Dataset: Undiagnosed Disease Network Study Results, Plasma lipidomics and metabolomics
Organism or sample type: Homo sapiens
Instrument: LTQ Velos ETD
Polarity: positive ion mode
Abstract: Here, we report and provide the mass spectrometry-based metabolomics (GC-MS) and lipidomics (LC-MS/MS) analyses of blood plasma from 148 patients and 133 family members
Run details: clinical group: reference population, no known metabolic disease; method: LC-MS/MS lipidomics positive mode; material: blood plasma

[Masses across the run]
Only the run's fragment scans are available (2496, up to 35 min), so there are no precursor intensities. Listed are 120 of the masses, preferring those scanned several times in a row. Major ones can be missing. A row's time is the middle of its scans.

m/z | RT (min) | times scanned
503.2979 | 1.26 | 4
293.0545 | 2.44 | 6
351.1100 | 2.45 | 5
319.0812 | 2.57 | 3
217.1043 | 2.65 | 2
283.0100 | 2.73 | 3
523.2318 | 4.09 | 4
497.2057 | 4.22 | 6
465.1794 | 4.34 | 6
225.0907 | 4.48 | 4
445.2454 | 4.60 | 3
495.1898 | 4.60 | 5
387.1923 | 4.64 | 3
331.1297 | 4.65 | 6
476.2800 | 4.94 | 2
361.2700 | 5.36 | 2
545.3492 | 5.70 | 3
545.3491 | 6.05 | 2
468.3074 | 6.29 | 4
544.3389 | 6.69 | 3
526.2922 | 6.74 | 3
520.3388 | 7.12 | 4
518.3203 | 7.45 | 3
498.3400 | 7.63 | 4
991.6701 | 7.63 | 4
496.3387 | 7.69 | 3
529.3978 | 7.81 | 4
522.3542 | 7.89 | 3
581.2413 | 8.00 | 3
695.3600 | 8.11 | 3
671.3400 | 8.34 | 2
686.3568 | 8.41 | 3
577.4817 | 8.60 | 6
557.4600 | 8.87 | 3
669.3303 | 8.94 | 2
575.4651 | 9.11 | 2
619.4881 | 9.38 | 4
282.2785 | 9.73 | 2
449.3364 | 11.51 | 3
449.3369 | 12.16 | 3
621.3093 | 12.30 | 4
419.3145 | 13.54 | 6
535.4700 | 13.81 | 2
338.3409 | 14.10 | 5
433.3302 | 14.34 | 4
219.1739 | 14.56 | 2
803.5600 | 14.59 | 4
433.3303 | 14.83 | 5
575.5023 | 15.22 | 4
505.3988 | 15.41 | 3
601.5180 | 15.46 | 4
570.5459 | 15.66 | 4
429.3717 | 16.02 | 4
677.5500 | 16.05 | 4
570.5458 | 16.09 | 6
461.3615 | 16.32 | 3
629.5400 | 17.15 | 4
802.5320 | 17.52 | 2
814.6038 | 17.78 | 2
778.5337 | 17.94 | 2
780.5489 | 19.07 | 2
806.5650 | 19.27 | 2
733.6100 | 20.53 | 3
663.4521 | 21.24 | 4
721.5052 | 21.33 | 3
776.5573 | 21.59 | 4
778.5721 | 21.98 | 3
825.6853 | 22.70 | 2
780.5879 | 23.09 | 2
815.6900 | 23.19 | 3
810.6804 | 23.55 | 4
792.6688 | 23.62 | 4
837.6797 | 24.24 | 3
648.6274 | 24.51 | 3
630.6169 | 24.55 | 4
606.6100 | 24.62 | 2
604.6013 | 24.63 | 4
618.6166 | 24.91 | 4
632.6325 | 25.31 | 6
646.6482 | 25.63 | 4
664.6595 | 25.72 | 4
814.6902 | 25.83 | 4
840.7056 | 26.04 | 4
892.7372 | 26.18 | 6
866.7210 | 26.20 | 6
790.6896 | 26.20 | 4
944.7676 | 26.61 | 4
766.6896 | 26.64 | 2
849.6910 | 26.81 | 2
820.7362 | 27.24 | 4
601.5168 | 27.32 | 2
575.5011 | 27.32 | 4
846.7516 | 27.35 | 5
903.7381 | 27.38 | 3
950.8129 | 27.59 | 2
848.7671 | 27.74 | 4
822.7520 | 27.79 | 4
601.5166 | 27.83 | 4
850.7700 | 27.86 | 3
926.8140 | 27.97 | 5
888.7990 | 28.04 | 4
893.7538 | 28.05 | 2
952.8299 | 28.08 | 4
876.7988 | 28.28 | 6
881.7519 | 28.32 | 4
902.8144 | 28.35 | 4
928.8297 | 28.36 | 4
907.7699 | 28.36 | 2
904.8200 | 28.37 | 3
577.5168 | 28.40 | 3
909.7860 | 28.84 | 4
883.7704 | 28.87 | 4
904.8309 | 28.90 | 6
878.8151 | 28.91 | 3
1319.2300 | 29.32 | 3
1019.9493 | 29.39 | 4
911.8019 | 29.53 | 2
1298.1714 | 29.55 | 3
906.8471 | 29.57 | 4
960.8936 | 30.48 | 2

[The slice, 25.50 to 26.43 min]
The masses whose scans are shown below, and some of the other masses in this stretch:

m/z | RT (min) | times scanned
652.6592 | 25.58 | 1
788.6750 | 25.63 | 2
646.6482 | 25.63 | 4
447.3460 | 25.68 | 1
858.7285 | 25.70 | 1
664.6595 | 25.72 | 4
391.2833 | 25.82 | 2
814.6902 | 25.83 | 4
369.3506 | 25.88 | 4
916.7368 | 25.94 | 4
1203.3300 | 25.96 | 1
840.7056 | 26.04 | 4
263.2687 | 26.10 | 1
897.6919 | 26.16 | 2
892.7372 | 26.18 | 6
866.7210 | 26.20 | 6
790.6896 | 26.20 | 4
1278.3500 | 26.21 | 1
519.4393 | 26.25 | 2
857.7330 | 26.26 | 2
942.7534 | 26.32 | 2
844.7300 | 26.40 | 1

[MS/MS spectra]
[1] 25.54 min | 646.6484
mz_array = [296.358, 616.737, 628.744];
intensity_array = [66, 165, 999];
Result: Likely inorganic or metal-containing ion. This scan alone may not settle the call. Confidence 0.78.

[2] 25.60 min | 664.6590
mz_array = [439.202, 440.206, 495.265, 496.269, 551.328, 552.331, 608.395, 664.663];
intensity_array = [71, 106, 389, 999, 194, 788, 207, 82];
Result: Tentative composition C43H86NO3+. Much of the strong signal is not assigned to this ion.

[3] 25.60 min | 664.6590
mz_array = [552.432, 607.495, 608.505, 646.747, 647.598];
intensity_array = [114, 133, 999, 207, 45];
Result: Tentative composition C43H86NO3+. This scan alone may not settle the call. Much of the strong signal is not assigned to this ion.

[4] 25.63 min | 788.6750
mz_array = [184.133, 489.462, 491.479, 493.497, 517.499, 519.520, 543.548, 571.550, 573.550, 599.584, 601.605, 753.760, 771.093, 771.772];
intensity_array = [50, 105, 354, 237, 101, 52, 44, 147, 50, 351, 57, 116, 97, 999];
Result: Tentative composition C49H90NO6+. This scan alone may not settle the call.

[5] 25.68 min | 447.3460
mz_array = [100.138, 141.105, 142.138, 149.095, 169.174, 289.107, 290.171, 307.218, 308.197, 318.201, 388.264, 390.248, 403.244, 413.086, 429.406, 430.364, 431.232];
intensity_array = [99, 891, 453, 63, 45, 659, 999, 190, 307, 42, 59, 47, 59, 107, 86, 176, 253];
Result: Tentative composition C28H47O4+. This scan alone may not settle the call. Much of the strong signal is not assigned to this ion.

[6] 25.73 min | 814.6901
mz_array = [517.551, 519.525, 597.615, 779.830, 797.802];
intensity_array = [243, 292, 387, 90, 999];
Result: Tentative composition C51H92NO6+. Much of the strong signal is not assigned to this ion.

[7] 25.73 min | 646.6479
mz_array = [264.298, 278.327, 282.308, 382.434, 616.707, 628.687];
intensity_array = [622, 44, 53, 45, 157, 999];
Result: Ion formula C43H84NO2+; adduct and structure open. This scan alone may not settle the call. Much of the strong signal is not assigned to this ion.

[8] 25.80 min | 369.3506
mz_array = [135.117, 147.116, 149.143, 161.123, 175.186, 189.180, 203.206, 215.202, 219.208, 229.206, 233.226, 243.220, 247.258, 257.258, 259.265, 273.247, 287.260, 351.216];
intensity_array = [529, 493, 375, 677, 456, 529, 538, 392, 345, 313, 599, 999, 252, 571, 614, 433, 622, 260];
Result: Tentative composition C27H45+. This scan alone may not settle the call. Much of the strong signal is not assigned to this ion.

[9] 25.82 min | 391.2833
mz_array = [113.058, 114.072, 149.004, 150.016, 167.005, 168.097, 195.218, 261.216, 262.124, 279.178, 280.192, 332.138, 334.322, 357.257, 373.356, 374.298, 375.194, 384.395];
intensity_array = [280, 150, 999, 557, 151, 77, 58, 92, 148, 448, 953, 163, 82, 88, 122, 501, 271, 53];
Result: Ion formula C24H39O4+; adduct and structure open. This scan alone may not settle the call. Much of the strong signal is not assigned to this ion.

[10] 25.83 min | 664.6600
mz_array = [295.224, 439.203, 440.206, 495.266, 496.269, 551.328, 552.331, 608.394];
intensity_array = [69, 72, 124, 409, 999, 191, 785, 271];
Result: Tentative composition C43H86NO3+. Much of the strong signal is not assigned to this ion.

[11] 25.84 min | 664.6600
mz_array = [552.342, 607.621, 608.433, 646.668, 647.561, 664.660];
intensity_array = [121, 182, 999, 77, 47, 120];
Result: Tentative composition C43H86NO3+. This scan alone may not settle the call. Much of the strong signal is not assigned to this ion.

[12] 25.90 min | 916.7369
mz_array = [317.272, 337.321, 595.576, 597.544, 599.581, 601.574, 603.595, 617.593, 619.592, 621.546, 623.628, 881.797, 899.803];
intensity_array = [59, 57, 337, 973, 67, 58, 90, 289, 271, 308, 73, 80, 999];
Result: Tentative composition C59H98NO6+.

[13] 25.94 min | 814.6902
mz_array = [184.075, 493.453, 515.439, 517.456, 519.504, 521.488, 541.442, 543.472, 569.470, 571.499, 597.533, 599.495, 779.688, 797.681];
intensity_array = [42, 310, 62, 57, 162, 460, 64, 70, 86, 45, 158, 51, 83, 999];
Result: Tentative composition C51H92NO6+.

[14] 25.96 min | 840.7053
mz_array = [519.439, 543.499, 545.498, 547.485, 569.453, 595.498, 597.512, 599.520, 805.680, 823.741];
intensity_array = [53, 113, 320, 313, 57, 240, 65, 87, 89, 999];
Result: Tentative composition C53H94NO6+. Much of the strong signal is not assigned to this ion.

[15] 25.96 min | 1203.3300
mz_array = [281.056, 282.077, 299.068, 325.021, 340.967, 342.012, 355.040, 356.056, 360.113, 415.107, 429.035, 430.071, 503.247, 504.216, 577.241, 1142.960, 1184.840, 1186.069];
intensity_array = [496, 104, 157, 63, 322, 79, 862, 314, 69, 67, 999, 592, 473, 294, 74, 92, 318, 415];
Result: Likely siloxane background ion. This scan alone may not settle the call. Confidence 0.90.

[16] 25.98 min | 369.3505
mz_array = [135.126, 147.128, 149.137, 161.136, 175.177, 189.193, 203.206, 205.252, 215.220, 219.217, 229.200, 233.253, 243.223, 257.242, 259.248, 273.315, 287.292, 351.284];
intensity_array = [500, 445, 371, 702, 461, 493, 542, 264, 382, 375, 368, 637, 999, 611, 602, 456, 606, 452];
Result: Tentative composition C27H45+. This scan alone may not settle the call. Much of the strong signal is not assigned to this ion.

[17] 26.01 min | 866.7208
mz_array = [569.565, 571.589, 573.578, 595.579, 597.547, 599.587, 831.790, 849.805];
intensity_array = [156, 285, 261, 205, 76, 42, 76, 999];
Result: Tentative composition C55H96NO6+. Much of the strong signal is not assigned to this ion.

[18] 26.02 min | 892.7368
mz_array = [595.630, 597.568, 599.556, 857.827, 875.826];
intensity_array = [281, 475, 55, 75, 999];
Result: Tentative composition C57H98NO6+. Much of the strong signal is not assigned to this ion.

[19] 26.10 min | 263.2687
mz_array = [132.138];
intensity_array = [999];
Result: Tentative composition C14H35N2O2+. Confidence 0.74.

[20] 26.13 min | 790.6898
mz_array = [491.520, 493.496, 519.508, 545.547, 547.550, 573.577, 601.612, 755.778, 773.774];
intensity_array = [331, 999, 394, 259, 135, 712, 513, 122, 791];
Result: Ion formula C49H92NO6+; adduct and structure open. This scan alone may not settle the call.

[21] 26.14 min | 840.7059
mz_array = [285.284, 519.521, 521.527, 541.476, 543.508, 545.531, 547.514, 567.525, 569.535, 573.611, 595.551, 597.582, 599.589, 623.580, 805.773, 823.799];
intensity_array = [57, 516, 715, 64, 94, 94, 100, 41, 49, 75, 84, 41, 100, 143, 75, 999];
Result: Tentative composition C53H94NO6+.

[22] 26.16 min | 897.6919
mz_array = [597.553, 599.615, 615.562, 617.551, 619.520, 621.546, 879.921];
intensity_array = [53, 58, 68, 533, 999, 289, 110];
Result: Likely formula C57H94O6 ([M+Na]+, ion C57H94NaO6+). Confidence 0.89. Class: Glycerolipids. This scan alone may not settle the call.

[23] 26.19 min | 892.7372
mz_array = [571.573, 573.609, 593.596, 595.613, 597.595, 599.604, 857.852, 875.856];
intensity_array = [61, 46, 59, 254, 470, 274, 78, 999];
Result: Appears at about the same time as scan 22, and the two masses fit one molecule, C57H94O6, as [M+Na]+ there and [M+NH4]+ here. The ion is then C57H98NO6+.

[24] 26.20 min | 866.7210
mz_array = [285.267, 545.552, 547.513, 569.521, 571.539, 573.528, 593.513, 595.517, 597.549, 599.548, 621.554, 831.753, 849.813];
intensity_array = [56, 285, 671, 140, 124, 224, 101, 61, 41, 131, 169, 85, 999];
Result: Tentative composition C55H96NO6+.

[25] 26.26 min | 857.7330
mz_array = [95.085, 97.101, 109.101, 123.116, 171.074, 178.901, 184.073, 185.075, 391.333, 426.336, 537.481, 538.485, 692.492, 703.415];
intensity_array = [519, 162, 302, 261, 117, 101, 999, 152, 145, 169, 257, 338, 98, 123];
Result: Fragments with one fitting formula: 123.116 C9H15+, 109.101 C8H13+, 97.101 C7H13+, 95.085 C7H11+.

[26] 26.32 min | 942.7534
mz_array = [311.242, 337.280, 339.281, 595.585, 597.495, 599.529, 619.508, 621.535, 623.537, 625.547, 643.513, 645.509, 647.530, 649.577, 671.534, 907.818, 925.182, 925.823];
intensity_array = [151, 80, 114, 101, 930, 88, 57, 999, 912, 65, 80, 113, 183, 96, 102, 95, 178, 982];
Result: Fragments: 645.509 C40H69O6+, 623.537 C42H71O3+. Tentative composition C61H100NO6+.

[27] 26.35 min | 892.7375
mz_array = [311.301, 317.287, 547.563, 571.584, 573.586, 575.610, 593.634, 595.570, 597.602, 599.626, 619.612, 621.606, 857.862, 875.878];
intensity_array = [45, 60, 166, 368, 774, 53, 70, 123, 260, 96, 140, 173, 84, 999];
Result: Appears at about the same time as scan 22, and together they fit one molecule, C57H94O6, as [M+Na]+ there and [M+NH4]+ here. The ion is then C57H98NO6+.

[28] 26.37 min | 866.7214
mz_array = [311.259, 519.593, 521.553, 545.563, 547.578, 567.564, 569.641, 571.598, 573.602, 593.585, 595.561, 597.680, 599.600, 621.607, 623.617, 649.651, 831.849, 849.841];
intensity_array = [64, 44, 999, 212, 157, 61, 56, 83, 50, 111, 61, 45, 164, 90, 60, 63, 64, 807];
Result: Tentative composition C55H96NO6+. Confidence 0.87.

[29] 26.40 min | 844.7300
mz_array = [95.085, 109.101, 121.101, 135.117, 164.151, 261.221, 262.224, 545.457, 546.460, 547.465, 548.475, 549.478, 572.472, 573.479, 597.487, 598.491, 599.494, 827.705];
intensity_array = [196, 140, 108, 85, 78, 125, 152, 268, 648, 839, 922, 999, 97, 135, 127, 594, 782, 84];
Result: Tentative composition C53H96NO6+. What was isolated is the M+2 isotope of that ion.

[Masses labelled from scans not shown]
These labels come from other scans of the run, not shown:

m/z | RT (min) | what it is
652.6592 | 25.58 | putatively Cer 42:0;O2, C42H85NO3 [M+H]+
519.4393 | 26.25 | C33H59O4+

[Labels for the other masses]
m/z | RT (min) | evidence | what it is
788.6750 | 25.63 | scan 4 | tentatively C49H90NO6+
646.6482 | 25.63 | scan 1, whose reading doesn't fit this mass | not assigned
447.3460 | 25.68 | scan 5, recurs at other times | tentatively C28H47O4+ (the spectrum may be mixed) (perhaps background, or a peak's tail)
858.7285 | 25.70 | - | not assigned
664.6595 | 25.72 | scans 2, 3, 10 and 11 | tentatively C43H86NO3+ (the spectrum may be mixed)
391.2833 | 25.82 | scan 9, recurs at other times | probably C24H39O4+ (the spectrum may be mixed) (perhaps background, or a peak's tail)
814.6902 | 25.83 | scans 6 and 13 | tentatively C51H92NO6+ (the spectrum may be mixed)
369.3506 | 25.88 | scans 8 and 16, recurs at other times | tentatively C27H45+ (the spectrum may be mixed) (perhaps background, or a peak's tail)
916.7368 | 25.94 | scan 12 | tentatively C59H98NO6+
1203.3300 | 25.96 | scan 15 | probably a siloxane background ion
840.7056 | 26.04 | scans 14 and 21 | tentatively C53H94NO6+ (the spectrum may be mixed)
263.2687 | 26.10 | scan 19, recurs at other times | tentatively C14H35N2O2+ (perhaps background, or a peak's tail)
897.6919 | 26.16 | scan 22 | probably C57H94O6 [M+Na]+
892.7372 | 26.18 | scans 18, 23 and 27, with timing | probably [M+NH4]+ of the molecule that gives 897.6919 (C57H94O6)
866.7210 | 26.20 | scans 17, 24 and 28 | tentatively C55H96NO6+ (the spectrum may be mixed)
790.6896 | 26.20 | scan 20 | probably C49H92NO6+
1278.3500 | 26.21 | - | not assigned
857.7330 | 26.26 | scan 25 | not assigned
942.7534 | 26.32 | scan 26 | tentatively C61H100NO6+
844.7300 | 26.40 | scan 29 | perhaps an isotope peak of C53H96NO6+

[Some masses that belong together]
- At 26.16 min, 2 masses probably come from one molecule, C57H94O6: 897.6919 [M+Na]+ and 892.7372 [M+NH4]+.